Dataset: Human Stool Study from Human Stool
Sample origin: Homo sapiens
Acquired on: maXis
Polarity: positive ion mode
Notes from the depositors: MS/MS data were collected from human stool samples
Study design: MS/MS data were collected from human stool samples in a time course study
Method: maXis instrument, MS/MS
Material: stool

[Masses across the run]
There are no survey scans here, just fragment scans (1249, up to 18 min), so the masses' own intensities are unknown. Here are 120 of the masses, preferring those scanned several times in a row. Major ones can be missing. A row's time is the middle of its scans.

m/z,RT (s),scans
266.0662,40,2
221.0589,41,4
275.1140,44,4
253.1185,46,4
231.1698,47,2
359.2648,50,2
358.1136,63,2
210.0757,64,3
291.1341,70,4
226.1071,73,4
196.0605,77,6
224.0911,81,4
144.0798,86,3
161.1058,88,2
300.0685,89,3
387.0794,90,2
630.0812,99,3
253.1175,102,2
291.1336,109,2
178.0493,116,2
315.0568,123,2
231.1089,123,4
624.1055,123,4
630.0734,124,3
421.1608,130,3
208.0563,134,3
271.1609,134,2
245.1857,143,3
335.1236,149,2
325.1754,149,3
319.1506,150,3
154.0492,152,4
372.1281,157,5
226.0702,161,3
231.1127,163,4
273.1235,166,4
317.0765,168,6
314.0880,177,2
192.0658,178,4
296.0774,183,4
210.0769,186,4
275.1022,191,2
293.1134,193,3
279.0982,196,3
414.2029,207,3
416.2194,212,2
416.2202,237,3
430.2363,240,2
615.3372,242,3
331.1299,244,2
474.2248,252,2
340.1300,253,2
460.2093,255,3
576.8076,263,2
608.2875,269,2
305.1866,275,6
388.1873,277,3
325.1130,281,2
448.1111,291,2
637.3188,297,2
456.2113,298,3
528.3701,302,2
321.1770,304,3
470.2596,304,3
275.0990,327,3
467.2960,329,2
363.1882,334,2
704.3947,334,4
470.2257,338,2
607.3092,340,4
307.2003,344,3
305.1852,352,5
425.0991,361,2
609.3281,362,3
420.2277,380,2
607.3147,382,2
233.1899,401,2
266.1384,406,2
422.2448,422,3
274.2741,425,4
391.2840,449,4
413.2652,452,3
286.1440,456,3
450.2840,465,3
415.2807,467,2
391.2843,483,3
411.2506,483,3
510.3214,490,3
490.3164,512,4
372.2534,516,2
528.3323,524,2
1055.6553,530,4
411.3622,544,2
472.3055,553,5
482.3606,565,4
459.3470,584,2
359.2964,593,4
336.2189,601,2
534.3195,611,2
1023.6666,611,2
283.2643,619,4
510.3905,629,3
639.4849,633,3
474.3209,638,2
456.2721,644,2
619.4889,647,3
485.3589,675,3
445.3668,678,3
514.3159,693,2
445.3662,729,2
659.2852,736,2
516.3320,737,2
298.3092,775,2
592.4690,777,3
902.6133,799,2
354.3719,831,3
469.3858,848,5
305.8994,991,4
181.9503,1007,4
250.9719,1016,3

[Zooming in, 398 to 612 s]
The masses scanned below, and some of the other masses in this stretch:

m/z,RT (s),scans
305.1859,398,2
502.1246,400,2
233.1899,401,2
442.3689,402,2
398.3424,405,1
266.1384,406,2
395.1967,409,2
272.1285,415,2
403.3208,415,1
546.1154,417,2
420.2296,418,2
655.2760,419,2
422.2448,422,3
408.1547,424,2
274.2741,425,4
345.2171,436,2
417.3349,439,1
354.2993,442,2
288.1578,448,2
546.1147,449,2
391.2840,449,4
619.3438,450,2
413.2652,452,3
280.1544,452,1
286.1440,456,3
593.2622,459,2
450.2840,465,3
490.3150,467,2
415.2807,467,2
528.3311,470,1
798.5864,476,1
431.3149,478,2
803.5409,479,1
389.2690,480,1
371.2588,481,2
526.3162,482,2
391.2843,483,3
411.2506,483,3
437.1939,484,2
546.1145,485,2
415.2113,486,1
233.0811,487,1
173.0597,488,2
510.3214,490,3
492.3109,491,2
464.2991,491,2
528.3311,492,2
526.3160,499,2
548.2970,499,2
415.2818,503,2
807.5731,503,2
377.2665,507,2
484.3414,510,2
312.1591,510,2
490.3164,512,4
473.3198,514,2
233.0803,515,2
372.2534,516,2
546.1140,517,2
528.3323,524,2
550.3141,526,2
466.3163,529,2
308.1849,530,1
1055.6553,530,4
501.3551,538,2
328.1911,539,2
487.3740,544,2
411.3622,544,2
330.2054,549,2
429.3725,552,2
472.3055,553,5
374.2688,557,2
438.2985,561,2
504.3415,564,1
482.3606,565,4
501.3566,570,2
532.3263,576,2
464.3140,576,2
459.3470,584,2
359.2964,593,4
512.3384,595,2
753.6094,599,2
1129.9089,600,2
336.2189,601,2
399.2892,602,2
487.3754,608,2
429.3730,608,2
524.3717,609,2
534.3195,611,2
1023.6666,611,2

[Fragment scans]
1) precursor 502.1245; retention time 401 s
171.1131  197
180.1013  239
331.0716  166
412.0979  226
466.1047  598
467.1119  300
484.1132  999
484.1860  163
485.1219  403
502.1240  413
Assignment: Candidate ion formulas, none certain: C26H20N3O8+ 0.36. Neutral losses: H2O to 484.1132, 2 H2O to 466.1047.

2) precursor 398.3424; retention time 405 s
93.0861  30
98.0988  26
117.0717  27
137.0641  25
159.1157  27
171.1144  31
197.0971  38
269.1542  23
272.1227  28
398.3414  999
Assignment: Ion formula probably C27H44NO+.

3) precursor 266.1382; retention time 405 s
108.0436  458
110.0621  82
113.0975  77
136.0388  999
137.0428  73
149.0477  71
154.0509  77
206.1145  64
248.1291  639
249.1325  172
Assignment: Ion formula probably C14H20NO4+.
Peak formulas, by exact mass: 248.1291 = C14H18NO3+ (loss of H2O); 154.0509 = C7H8NO3+ (loss of C7H12O); 136.0388 = C7H6NO2+ (loss of C7H14O2); 113.0975 = C7H13O+ (loss of C7H7NO3); 108.0436 = C6H6NO+ (loss of C8H14O3)

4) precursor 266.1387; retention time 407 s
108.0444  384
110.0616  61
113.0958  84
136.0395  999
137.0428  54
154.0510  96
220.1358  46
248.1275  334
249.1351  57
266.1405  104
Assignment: Composition C14H20NO4+; not identified further. Class: Benzene and substituted derivatives.
Peak formulas, by exact mass: 266.1405 = precursor; 248.1275 = C14H18NO3+ (loss of H2O); 154.0510 = C7H8NO3+ (loss of C7H12O); 136.0395 = C7H6NO2+ (loss of C7H14O2); 113.0958 = C7H13O+ (loss of C7H7NO3); 110.0616 = C6H8NO+ (loss of C8H12O3); 108.0444 = C6H6NO+ (loss of C8H14O3)

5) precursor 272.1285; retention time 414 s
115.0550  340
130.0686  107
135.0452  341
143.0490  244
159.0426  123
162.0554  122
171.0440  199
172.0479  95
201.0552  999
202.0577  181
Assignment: Formula C16H17NO3, ion [M+H]+. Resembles Piperyline (O=C(C=CC=Cc1ccc2c(c1)OCO2)N1CCCC1) but not peak for peak; possibly an isomer. (Benzodioxoles).
Peak formulas, by exact mass: 201.0552 = C12H9O3+ (loss of C4H9N); 171.0440 = C11H7O2+ (loss of C5H11NO); 159.0426 = C10H7O2+ (loss of C6H11NO); 143.0490 = C10H7O+ (loss of C6H11NO2); 135.0452 = C8H7O2+ (loss of C8H11NO); 115.0550 = C9H7+ (loss of C7H11NO3)

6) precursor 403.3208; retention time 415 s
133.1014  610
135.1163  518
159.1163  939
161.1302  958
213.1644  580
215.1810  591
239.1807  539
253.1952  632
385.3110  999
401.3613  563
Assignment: Composition C26H43O3+; not identified further. Class: Steroids and steroid derivatives.
Peak formulas, by exact mass: 385.3110 = C26H41O2+ (loss of H2O); 215.1810 = C16H23+ (loss of C10H20O3); 213.1644 = C16H21+ (loss of C10H22O3); 161.1302 = C12H17+; 159.1163 = C12H15+; 135.1163 = C10H15+; 133.1014 = C10H13+

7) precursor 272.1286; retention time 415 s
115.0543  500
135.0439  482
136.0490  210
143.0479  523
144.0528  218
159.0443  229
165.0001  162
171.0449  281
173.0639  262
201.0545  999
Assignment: C16H17NO3, [M+H]+: Piperyline or an isomer (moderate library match). O=C(C=CC=Cc1ccc2c(c1)OCO2)N1CCCC1. Compound class: Organoheterocyclic compounds > Benzodioxoles.
Peak formulas, by exact mass: 201.0545 = C12H9O3+ (loss of C4H9N); 171.0449 = C11H7O2+ (loss of C5H11NO); 159.0443 = C10H7O2+ (loss of C6H11NO); 143.0479 = C10H7O+ (loss of C6H11NO2); 135.0439 = C8H7O2+ (loss of C8H11NO); 115.0543 = C9H7+ (loss of C7H11NO3)

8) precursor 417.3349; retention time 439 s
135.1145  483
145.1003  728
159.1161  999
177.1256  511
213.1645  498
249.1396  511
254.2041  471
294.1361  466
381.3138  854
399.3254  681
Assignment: Composition C27H45O3+; not identified further. Class: Steroids and steroid derivatives.
Chance of each structure for C27H44O3 [M+H]+: Calcitriol, C=C1C(=CC=C2CCCC3(C)C2CCC3C(C)CCCC(C)(C)O)CC(O)CC1O (0.10); Secalciferol, C=C1CCC(O)CC1=CC=C1CCCC2(C)C1CCC2C(C)CCC(O)C(C)(C)O (0.05); none of these (0.85)
Peak formulas, by exact mass: 399.3254 = C27H43O2+ (loss of H2O); 381.3138 = C27H41O+ (loss of 2 H2O); 213.1645 = C16H21+; 177.1256 = C12H17O+; 159.1161 = C12H15+; 145.1003 = C11H13+; 135.1145 = C10H15+

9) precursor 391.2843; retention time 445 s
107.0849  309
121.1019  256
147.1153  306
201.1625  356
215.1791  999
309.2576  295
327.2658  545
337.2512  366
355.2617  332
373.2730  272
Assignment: [M+H]+ of C24H38O4. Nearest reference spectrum 12-Ketolithocholic acid, C12(C)CCC(O)CC1CCC1C2CC(=O)C2(C)C(C(C)CCC(=O)O)CCC12; the fit is partial, so an isomer is as likely.
Peak formulas, by exact mass: 373.2730 = C24H37O3+ (loss of H2O); 355.2617 = C24H35O2+ (loss of 2 H2O); 337.2512 = C24H33O+ (loss of 3 H2O); 327.2658 = C23H35O+ (loss of CH2O2 + H2O); 309.2576 = C23H33+; 215.1791 = C16H23+ (loss of C8H16O4); 201.1625 = C15H21+ (loss of C9H18O4); 147.1153 = C11H15+; 121.1019 = C9H13+; 107.0849 = C8H11+

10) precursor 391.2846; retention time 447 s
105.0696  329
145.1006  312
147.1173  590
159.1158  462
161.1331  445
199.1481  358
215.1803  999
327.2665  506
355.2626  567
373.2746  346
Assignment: C24H38O4, [M+H]+: 12-Ketolithocholic acid or an isomer (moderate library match). CC(CCC(=O)O)C1CCC2C3CCC4CC(O)CCC4(C)C3CC(=O)C12C. (Lipids and lipid-like molecules / Steroids and steroid derivatives).
Peak formulas, by exact mass: 373.2746 = C24H37O3+ (loss of H2O); 355.2626 = C24H35O2+ (loss of 2 H2O); 327.2665 = C23H35O+ (loss of CH2O2 + H2O); 215.1803 = C16H23+ (loss of C8H16O4); 199.1481 = C15H19+ (loss of C9H20O4); 161.1331 = C12H17+; 159.1158 = C12H15+; 147.1173 = C11H15+; 145.1006 = C11H13+; 105.0696 = C8H9+

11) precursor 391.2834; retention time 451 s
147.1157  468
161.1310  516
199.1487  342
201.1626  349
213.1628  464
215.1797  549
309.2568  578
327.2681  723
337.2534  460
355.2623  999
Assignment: [M+H]+ of 12-Ketolithocholic acid (C24H38O4); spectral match. CC(CCC(=O)O)C1CCC2C3CCC4CC(O)CCC4(C)C3CC(=O)C12C. Compound class: Steroids and steroid derivatives.
Peak formulas, by exact mass: 355.2623 = C24H35O2+ (loss of 2 H2O); 337.2534 = C24H33O+ (loss of 3 H2O); 327.2681 = C23H35O+ (loss of CH2O2 + H2O); 309.2568 = C23H33+; 215.1797 = C16H23+ (loss of C8H16O4); 213.1628 = C16H21+ (loss of C8H18O4); 201.1626 = C15H21+ (loss of C9H18O4); 199.1487 = C15H19+ (loss of C9H20O4); 161.1310 = C12H17+; 147.1157 = C11H15+

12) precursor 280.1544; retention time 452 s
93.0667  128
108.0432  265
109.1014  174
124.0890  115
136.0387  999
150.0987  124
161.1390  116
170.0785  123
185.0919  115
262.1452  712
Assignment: Composition C15H22NO4+; not identified further.
Peak formulas, by exact mass: 262.1452 = C15H20NO3+ (loss of H2O); 136.0387 = C7H6NO2+ (loss of C8H16O2); 109.1014 = C8H13+ (loss of C7H9NO4); 108.0432 = C6H6NO+ (loss of C9H16O3)

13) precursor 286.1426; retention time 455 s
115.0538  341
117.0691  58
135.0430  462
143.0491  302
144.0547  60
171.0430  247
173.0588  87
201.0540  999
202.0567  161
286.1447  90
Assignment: Level 3: C17H19NO3 | [M+H]+ | Piperine or isomer | O=C(C=CC=Cc1ccc2c(c1)OCO2)N1CCCCC1.
Peak formulas, by exact mass: 286.1447 = precursor; 201.0540 = C12H9O3+ (loss of C5H11N); 173.0588 = C11H9O2+ (loss of C6H11NO); 171.0430 = C11H7O2+ (loss of C6H13NO); 143.0491 = C10H7O+ (loss of C7H13NO2); 135.0430 = C8H7O2+ (loss of C9H13NO); 117.0691 = C9H9+ (loss of C8H11NO3); 115.0538 = C9H7+ (loss of C8H13NO3)

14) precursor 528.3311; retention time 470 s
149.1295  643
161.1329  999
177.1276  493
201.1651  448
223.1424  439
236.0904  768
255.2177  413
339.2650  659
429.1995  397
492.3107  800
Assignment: Ion formula probably C28H50NO6S+. A better scan would help confirm this.
Peak formulas, by exact mass: 492.3107 = C28H46NO4S+ (loss of 2 H2O); 236.0904 = C12H14NO4+; 177.1276 = C12H17O+; 161.1329 = C12H17+

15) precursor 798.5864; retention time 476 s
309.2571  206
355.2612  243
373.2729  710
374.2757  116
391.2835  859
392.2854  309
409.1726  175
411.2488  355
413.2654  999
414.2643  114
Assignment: Composition C48H80NO8+; not identified further. This ion alone may not settle the call.
Peak formulas, by exact mass: 414.2643 = C25H36NO4+; 413.2654 = C26H37O4+; 411.2488 = C26H35O4+; 391.2835 = C24H39O4+; 373.2729 = C24H37O3+; 355.2612 = C24H35O2+; 309.2571 = C23H33+

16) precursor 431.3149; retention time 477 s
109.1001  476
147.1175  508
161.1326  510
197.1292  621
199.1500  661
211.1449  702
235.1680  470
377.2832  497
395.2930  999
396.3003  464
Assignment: Composition C27H43O4+; not identified further.
Peak formulas, by exact mass: 395.2930 = C27H39O2+ (loss of 2 H2O); 377.2832 = C27H37O+ (loss of 3 H2O); 235.1680 = C15H23O2+ (loss of C12H20O2); 161.1326 = C12H17+; 147.1175 = C11H15+; 109.1001 = C8H13+

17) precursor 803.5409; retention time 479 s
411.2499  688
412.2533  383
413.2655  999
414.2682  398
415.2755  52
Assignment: Composition C48H76NaO8+; not identified further. Class: Steroids and steroid derivatives.

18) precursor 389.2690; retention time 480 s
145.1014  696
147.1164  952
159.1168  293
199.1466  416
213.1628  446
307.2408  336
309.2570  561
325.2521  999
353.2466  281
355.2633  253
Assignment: Composition C24H37O4+; not identified further.
Peak formulas, by exact mass: 353.2466 = C24H33O2+ (loss of 2 H2O); 325.2521 = C23H33O+ (loss of CH2O2 + H2O); 309.2570 = C23H33+ (loss of CH4O4); 307.2408 = C23H31+; 213.1628 = C16H21+ (loss of C8H16O4); 199.1466 = C15H19+ (loss of C9H18O4); 159.1168 = C12H15+; 147.1164 = C11H15+; 145.1014 = C11H13+

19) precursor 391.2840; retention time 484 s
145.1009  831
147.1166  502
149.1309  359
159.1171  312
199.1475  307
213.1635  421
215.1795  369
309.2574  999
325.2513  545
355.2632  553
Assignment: [M+H]+ of C24H38O4. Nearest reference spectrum 12-Ketolithocholic acid, C1CC2CC(O)CCC2(C)C2CC(=O)C3(C)C(C(C)CCC(=O)O)CCC3C12; the fit is partial, so an isomer is as likely. (Lipids and lipid-like molecules > Steroids and steroid derivatives).
Peak formulas, by exact mass: 355.2632 = C24H35O2+ (loss of 2 H2O); 309.2574 = C23H33+; 215.1795 = C16H23+ (loss of C8H16O4); 213.1635 = C16H21+ (loss of C8H18O4); 199.1475 = C15H19+ (loss of C9H20O4); 159.1171 = C12H15+; 149.1309 = C11H17+; 147.1166 = C11H15+; 145.1009 = C11H13+

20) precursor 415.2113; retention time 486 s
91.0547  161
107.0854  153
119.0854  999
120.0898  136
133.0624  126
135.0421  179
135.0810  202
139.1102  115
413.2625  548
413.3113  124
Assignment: Composition C24H31O6+; not identified further.
Peak formulas, by exact mass: 139.1102 = C9H15O+; 135.0810 = C9H11O+; 135.0421 = C8H7O2+; 119.0854 = C9H11+; 107.0854 = C8H11+; 91.0547 = C7H7+

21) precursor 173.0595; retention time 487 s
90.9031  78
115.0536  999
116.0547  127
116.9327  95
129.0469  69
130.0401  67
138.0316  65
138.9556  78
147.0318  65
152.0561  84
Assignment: Ion C11H9O2+, likely [M+H]+ of C11H8O2; structure open.
Peak formulas, by exact mass: 115.0536 = C9H7+ (loss of C2H2O2)

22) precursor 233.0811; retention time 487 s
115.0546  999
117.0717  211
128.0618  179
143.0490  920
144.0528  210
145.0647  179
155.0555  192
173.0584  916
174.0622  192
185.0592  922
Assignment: Composition C13H13O4+; not identified further.
Chance of each structure for C13H12O4 [M+H]+: methyl (2E,4E)-5-(1,3-benzodioxol-5-yl)penta-2,4-dienoate, COC(=O)C=CC=Cc1ccc2c(c1)OCO2 (0.06); O=C1CC2Cc3cc4c(cc3CC2O1)OCO4 (0.04); 5-(1,3-benzodioxol-5-yl)-3-methylpenta-2,4-dienoic acid, CC(C=Cc1ccc2c(c1)OCO2)=CC(=O)O (0.04); none of these (0.86)
Peak formulas, by exact mass: 185.0592 = C12H9O2+ (loss of CH4O2); 173.0584 = C11H9O2+ (loss of C2H4O2); 145.0647 = C10H9O+ (loss of C3H4O3); 143.0490 = C10H7O+ (loss of C3H6O3); 115.0546 = C9H7+ (loss of C4H6O4)

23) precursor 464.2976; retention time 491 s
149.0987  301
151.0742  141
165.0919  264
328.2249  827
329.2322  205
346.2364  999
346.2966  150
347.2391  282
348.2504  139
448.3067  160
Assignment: Ion formula probably C26H42NO6+. A better scan would help confirm this.
Peak formulas, by exact mass: 348.2504 = C21H34NO3+ (loss of C5H8O3); 346.2364 = C21H32NO3+ (loss of C5H10O3); 329.2322 = C18H33O5+ (loss of C8H9NO); 328.2249 = C21H30NO2+ (loss of C5H12O4); 165.0919 = C10H13O2+; 151.0742 = C9H11O2+

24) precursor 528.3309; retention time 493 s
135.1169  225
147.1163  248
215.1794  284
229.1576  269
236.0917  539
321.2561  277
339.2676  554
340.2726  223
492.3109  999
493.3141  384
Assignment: Ion C31H46NO6+, likely [M+H]+ of C31H45NO6; structure open. Class: Steroids and steroid derivatives.
Chance of each structure for C31H45NO6 [M+H]+: CC(CCC(=O)Nc1ccc(O)c(C(=O)O)c1)C1CCC2C3CCC4CC(O)CCC4(C)C3CC(O)C12C (in silico) (0.18); CC(CCC(=O)Nc1ccc(O)c(C(=O)O)c1)C1CCC2C3C(O)CC4CC(O)CCC4(C)C3CCC12C (0.06); none of these (0.76)
Peak formulas, by exact mass: 492.3109 = C31H42NO4+ (loss of 2 H2O); 339.2676 = C24H35O+ (loss of C7H11NO5); 321.2561 = C24H33+; 236.0917 = C12H14NO4+; 229.1576 = C16H21O+; 215.1794 = C16H23+; 147.1163 = C11H15+; 135.1169 = C10H15+

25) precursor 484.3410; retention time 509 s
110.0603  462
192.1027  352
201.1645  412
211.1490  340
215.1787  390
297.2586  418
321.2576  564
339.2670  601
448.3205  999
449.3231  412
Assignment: Ion C30H46NO4+, likely [M+H]+ of C30H45NO4; structure open.
Chance of each structure for C30H45NO4 [M+H]+: CC(CCC(=O)Nc1ccccc1O)C1CCC2C3CCC4CC(O)CCC4(C)C3CC(O)C12C (in silico) (0.13); none of these (0.87)
Peak formulas, by exact mass: 448.3205 = C30H42NO2+ (loss of 2 H2O); 339.2670 = C24H35O+ (loss of C6H11NO3); 321.2576 = C24H33+ (loss of C6H13NO4); 297.2586 = C22H33+ (loss of C8H13NO4); 215.1787 = C16H23+; 211.1490 = C16H19+; 201.1645 = C15H21+; 192.1027 = C11H14NO2+; 110.0603 = C6H8NO+

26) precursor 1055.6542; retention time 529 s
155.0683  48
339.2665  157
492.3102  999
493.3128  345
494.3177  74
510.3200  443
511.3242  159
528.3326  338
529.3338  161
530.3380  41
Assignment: Composition C62H91N2O12+; not identified further.
Peak formulas, by exact mass: 155.0683 = C8H11O3+

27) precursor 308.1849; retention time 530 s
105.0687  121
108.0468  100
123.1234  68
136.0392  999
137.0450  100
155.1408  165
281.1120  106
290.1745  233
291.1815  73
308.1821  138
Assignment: Ion formula probably C17H26NO4+.
Chance of each structure for C17H25NO4 [M+H]+: 5-(decanoylamino)-2-hydroxybenzoic acid, CCCCCCCCCC(=O)Nc1ccc(O)c(C(=O)O)c1 (0.14); 4-(decanoylamino)-2-hydroxybenzoic acid, CCCCCCCCCC(=O)Nc1ccc(C(=O)O)c(O)c1 (0.06); 9-Methylstreptimidone, CC=CC(C)=CC(C)C(=O)CC(O)CC1CC(=O)NC(=O)C1 (0.04); none of these (0.76)
Peak formulas, by exact mass: 308.1821 = precursor; 290.1745 = C17H24NO3+ (loss of H2O); 155.1408 = C10H19O+ (loss of C7H7NO3); 136.0392 = C7H6NO2+ (loss of C10H20O2); 105.0687 = C8H9+

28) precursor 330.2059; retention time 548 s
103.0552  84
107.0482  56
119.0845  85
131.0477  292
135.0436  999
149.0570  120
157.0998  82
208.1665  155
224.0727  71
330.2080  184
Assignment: Composition C20H28NO3+; not identified further. Class: Benzodioxoles.
Peak formulas, by exact mass: 330.2080 = precursor; 157.0998 = C12H13+ (loss of C8H15NO3); 135.0436 = C8H7O2+ (loss of C12H21NO); 131.0477 = C9H7O+ (loss of C11H21NO2); 119.0845 = C9H11+; 107.0482 = C7H7O+; 103.0552 = C8H7+

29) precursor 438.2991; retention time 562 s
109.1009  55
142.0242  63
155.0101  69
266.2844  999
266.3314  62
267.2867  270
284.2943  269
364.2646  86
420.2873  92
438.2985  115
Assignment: Ion C21H45NO6P+, likely [M+H]+ of C21H44NO6P; structure open. Class: Glycerophospholipids.
Peak formulas, by exact mass: 438.2985 = precursor; 420.2873 = C21H43NO5P+ (loss of H2O); 284.2943 = C18H38NO+ (loss of C3H7O5P); 266.2844 = C18H36N+ (loss of C3H9O6P); 155.0101 = C3H8O5P+; 142.0242 = C2H9NO4P+; 109.1009 = C8H13+

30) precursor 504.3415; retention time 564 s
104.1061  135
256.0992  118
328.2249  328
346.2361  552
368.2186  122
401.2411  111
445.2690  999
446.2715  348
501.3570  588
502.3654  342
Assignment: Probably LPC O-16:0, C24H52NO6P, as [M+Na]+. This ion alone may not settle the call.
Peak formulas, by exact mass: 445.2690 = C21H43NaO6P+ (loss of C3H9N); 401.2411 = C19H39NaO5P+ (loss of C5H13NO); 368.2186 = C16H35NO6P+ (loss of C8H17Na); 328.2249 = C14H35NO5P+ (loss of C10H17NaO); 104.1061 = C5H14NO+

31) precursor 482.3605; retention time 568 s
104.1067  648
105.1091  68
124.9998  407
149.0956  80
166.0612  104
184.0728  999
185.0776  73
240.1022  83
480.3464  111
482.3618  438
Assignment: Appears at about the same time as scan 30, and together they fit one molecule, C24H52NO6P, as [M+Na]+ there and [M+H]+ here. [M+H]+ of C24H52NO6P. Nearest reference: LPC O-16:0; the fit is partial. Belongs to ether lysophosphatidylcholine.
Peak formulas, by exact mass: 482.3618 = precursor; 184.0728 = C5H15NO4P+; 124.9998 = C2H6O4P+; 104.1067 = C5H14NO+

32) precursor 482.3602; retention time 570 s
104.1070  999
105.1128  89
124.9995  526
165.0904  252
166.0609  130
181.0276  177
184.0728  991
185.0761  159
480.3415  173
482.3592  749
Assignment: Comes out with scan 30, and together they fit one molecule, C24H52NO6P, as [M+Na]+ there and [M+H]+ here. Tentative: LPC O-16:0 (C24H52NO6P, [M+H]+). Belongs to ether lysophosphatidylcholine.
Peak formulas, by exact mass: 482.3592 = precursor; 184.0728 = C5H15NO4P+; 124.9995 = C2H6O4P+; 104.1070 = C5H14NO+

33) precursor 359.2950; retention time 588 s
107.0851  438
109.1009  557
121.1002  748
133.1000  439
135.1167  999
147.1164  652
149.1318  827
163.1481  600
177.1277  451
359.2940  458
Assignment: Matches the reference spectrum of Lithocholic acid. Formula C24H40O3, ion [M+H-H2O]+, structure CC(CCC(=O)O)C1CCC2C3CCC4CC(O)CCC4(C)C3CCC12C.
Peak formulas, by exact mass: 359.2940 = precursor; 177.1277 = C12H17O+ (loss of C12H22O); 163.1481 = C12H19+ (loss of C12H20O2); 149.1318 = C11H17+; 147.1164 = C11H15+; 135.1167 = C10H15+; 133.1000 = C10H13+; 121.1002 = C9H13+; 109.1009 = C8H13+; 107.0851 = C8H11+

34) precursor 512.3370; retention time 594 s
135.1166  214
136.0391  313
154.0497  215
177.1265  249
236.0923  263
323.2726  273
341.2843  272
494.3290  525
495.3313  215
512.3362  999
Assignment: Composition C31H46NO5+; not identified further. Class: Steroids and steroid derivatives.
Peak formulas, by exact mass: 512.3362 = precursor; 494.3290 = C31H44NO4+ (loss of H2O); 341.2843 = C24H37O+ (loss of C7H9NO4); 323.2726 = C24H35+ (loss of C7H11NO5); 236.0923 = C12H14NO4+; 177.1265 = C12H17O+; 154.0497 = C7H8NO3+; 136.0391 = C7H6NO2+; 135.1166 = C10H15+

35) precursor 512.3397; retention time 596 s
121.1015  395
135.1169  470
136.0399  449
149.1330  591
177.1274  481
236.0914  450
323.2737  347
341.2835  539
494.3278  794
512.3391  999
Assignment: Composition C31H46NO5+; not identified further. Class: Steroids and steroid derivatives.
Peak formulas, by exact mass: 512.3391 = precursor; 494.3278 = C31H44NO4+ (loss of H2O); 341.2835 = C24H37O+ (loss of C7H9NO4); 323.2737 = C24H35+ (loss of C7H11NO5); 236.0914 = C12H14NO4+; 177.1274 = C12H17O+; 149.1330 = C11H17+; 136.0399 = C7H6NO2+; 135.1169 = C10H15+; 121.1015 = C9H13+

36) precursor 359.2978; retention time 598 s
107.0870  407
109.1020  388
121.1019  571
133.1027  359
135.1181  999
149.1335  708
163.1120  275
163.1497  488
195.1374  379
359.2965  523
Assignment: Composition C24H39O2+; not identified further. Class: Steroids and steroid derivatives.
Peak formulas, by exact mass: 359.2965 = precursor; 195.1374 = C12H19O2+ (loss of C12H20); 163.1120 = C11H15O+ (loss of C13H24O); 149.1335 = C11H17+; 135.1181 = C10H15+; 133.1027 = C10H13+; 121.1019 = C9H13+; 109.1020 = C8H13+; 107.0870 = C8H11+

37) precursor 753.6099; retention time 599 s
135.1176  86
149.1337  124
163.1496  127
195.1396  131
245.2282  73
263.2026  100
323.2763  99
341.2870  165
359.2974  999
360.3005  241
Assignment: Composition C48H81O6+; not identified further. Class: Steroids and steroid derivatives.
Peak formulas, by exact mass: 359.2974 = C24H39O2+; 263.2026 = C17H27O2+; 245.2282 = C18H29+; 195.1396 = C12H19O2+; 163.1496 = C12H19+; 149.1337 = C11H17+; 135.1176 = C10H15+

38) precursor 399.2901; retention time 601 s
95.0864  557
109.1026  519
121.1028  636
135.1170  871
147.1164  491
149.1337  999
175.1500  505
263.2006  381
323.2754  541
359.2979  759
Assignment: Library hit: Lithocholic acid; C24H40O3; [M+Na]+; CC(CCC(=O)O)C1CCC2C3CCC4CC(O)CCC4(C)C3CCC12C. Compound class: Steroids and steroid derivatives.
Peak formulas, by exact mass: 323.2754 = C24H35+; 263.2006 = C17H27O2+ (loss of C7H13NaO); 149.1337 = C11H17+; 147.1164 = C11H15+; 135.1170 = C10H15+; 109.1026 = C8H13+; 95.0864 = C7H11+

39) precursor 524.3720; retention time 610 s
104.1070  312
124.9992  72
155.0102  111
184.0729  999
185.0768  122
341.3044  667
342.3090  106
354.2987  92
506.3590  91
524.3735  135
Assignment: Level 3: LPC 18:0 | C26H54NO7P | [M+H]+. The spectrum gives chain length, not branching or attachment site.
Peak formulas, by exact mass: 524.3735 = precursor; 506.3590 = C26H53NO6P+ (loss of H2O); 354.2987 = C21H40NO3+; 341.3044 = C21H41O3+ (loss of C5H14NO4P); 184.0729 = C5H15NO4P+; 155.0102 = C3H8O5P+; 124.9992 = C2H6O4P+; 104.1070 = C5H14NO+

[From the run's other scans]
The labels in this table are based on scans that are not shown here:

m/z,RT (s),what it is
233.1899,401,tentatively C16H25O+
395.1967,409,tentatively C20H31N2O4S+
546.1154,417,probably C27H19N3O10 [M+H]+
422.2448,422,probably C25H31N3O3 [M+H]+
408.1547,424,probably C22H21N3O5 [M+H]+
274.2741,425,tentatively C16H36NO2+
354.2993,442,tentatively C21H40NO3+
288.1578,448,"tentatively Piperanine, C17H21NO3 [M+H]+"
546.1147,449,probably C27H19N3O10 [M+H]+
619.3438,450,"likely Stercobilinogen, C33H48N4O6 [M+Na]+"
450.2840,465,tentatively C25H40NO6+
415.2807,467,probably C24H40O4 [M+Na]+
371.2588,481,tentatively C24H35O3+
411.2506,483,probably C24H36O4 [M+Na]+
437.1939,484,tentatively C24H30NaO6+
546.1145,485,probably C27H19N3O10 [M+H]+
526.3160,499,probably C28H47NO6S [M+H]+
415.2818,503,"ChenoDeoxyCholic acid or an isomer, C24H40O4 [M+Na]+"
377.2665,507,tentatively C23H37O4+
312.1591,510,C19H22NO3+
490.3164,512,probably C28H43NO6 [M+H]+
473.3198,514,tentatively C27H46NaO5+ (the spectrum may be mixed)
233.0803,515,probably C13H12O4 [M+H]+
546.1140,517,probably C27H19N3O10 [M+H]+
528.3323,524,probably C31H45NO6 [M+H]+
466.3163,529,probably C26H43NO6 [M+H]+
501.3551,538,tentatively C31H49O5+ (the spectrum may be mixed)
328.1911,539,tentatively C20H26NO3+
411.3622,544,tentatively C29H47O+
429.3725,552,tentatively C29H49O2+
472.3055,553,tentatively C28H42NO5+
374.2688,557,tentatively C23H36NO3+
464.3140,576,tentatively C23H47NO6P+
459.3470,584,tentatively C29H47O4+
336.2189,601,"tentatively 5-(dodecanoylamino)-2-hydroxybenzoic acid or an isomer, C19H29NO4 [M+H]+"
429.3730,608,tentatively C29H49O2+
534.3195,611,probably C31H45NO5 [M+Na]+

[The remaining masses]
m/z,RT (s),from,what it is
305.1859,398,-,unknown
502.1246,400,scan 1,unknown
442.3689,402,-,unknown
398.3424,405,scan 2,tentatively C27H44NO+
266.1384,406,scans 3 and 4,tentatively C14H20NO4+
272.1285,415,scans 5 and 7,"tentatively Piperyline or an isomer, C16H17NO3 [M+H]+"
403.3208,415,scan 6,C26H43O3+
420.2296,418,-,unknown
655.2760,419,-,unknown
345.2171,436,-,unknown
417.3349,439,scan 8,C27H45O3+
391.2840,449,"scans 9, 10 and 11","putatively 12-Ketolithocholic acid, C24H38O4 [M+H]+"
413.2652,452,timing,probably [M+Na]+ of the molecule that gives 391.2840 (putatively 12-Ketolithocholic acid)
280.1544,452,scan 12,C15H22NO4+
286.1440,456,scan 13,"tentatively Piperine or an isomer, C17H19NO3 [M+H]+"
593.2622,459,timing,probably [2M+Na]+ of the molecule that gives 286.1440 (tentatively Piperine or an isomer)
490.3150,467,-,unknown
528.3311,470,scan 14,tentatively C28H50NO6S+
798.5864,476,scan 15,probably C48H80NO8+
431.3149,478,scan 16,C27H43O4+
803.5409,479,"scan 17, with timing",probably [2M+Na]+ of the molecule that gives 391.2843 (tentatively 12-Ketolithocholic acid or an isomer)
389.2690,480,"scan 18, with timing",probably [M+H]+ of the molecule that gives 411.2506 (C24H36O4)
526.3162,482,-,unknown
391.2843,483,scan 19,"tentatively 12-Ketolithocholic acid or an isomer, C24H38O4 [M+H]+"
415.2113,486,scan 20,C24H31O6+
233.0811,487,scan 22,C13H13O4+
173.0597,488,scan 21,probably C11H8O2 [M+H]+
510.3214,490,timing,probably [M+H-H2O]+ of the molecule that gives 528.3311 (C31H45NO6)
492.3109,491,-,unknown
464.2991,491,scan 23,tentatively C26H42NO6+
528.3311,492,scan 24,probably C31H45NO6 [M+H]+
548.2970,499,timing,probably [M+Na]+ of the molecule that gives 526.3160 (C28H47NO6S)
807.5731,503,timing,probably [2M+Na]+ of the molecule that gives 415.2818 (ChenoDeoxyCholic acid or an isomer)
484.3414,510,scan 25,probably C30H45NO4 [M+H]+
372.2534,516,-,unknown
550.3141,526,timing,probably [M+Na]+ of the molecule that gives 528.3323 (C31H45NO6)
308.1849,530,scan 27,tentatively C17H26NO4+
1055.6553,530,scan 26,C62H91N2O12+
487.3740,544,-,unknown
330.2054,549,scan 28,C20H28NO3+
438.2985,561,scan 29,probably C21H44NO6P [M+H]+
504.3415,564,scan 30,"likely LPC O-16:0, C24H52NO6P [M+Na]+"
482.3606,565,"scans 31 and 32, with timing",probably [M+H]+ of the molecule that gives 504.3415 (likely LPC O-16:0)
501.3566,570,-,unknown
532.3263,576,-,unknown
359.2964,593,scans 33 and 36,"putatively Lithocholic acid, C24H40O3 [M+H-H2O]+"
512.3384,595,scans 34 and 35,C31H46NO5+
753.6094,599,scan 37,C48H81O6+
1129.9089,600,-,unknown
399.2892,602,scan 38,"putatively Lithocholic acid, C24H40O3 [M+Na]+"
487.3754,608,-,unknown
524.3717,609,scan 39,"LPC 18:0, C26H54NO7P [M+H]+"
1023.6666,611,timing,probably [2M+H]+ of the molecule that gives 534.3195 (C31H45NO5)

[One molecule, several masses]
- At 449 s, 2 masses probably come from one molecule, putatively 12-Ketolithocholic acid (C24H38O4): 391.2840 [M+H]+ and 413.2652 [M+Na]+.
- At 456 s, 2 masses probably come from one molecule, tentatively Piperine or an isomer (C17H19NO3): 286.1440 [M+H]+ and 593.2622 [2M+Na]+.
- At 483 s, 2 masses probably come from one molecule, tentatively 12-Ketolithocholic acid or an isomer (C24H38O4): 391.2843 [M+H]+ and 803.5409 [2M+Na]+.
- At 483 s, 2 masses probably come from one molecule, C24H36O4: 411.2506 [M+Na]+ and 389.2690 [M+H]+.
- At 492 s, 2 masses probably come from one molecule, C31H45NO6: 528.3311 [M+H]+ and 510.3214 [M+H-H2O]+.
- At 499 s, 2 masses probably come from one molecule, C28H47NO6S: 526.3160 [M+H]+ and 548.2970 [M+Na]+.
- At 503 s, 2 masses probably come from one molecule, ChenoDeoxyCholic acid or an isomer (C24H40O4): 415.2818 [M+Na]+ and 807.5731 [2M+Na]+.
- At 524 s, 2 masses probably come from one molecule, C31H45NO6: 528.3323 [M+H]+ and 550.3141 [M+Na]+.
- At 564 s, 2 masses probably come from one molecule, likely LPC O-16:0 (C24H52NO6P): 504.3415 [M+Na]+ and 482.3606 [M+H]+.
- At 611 s, 2 masses probably come from one molecule, C31H45NO5: 534.3195 [M+Na]+ and 1023.6666 [2M+H]+.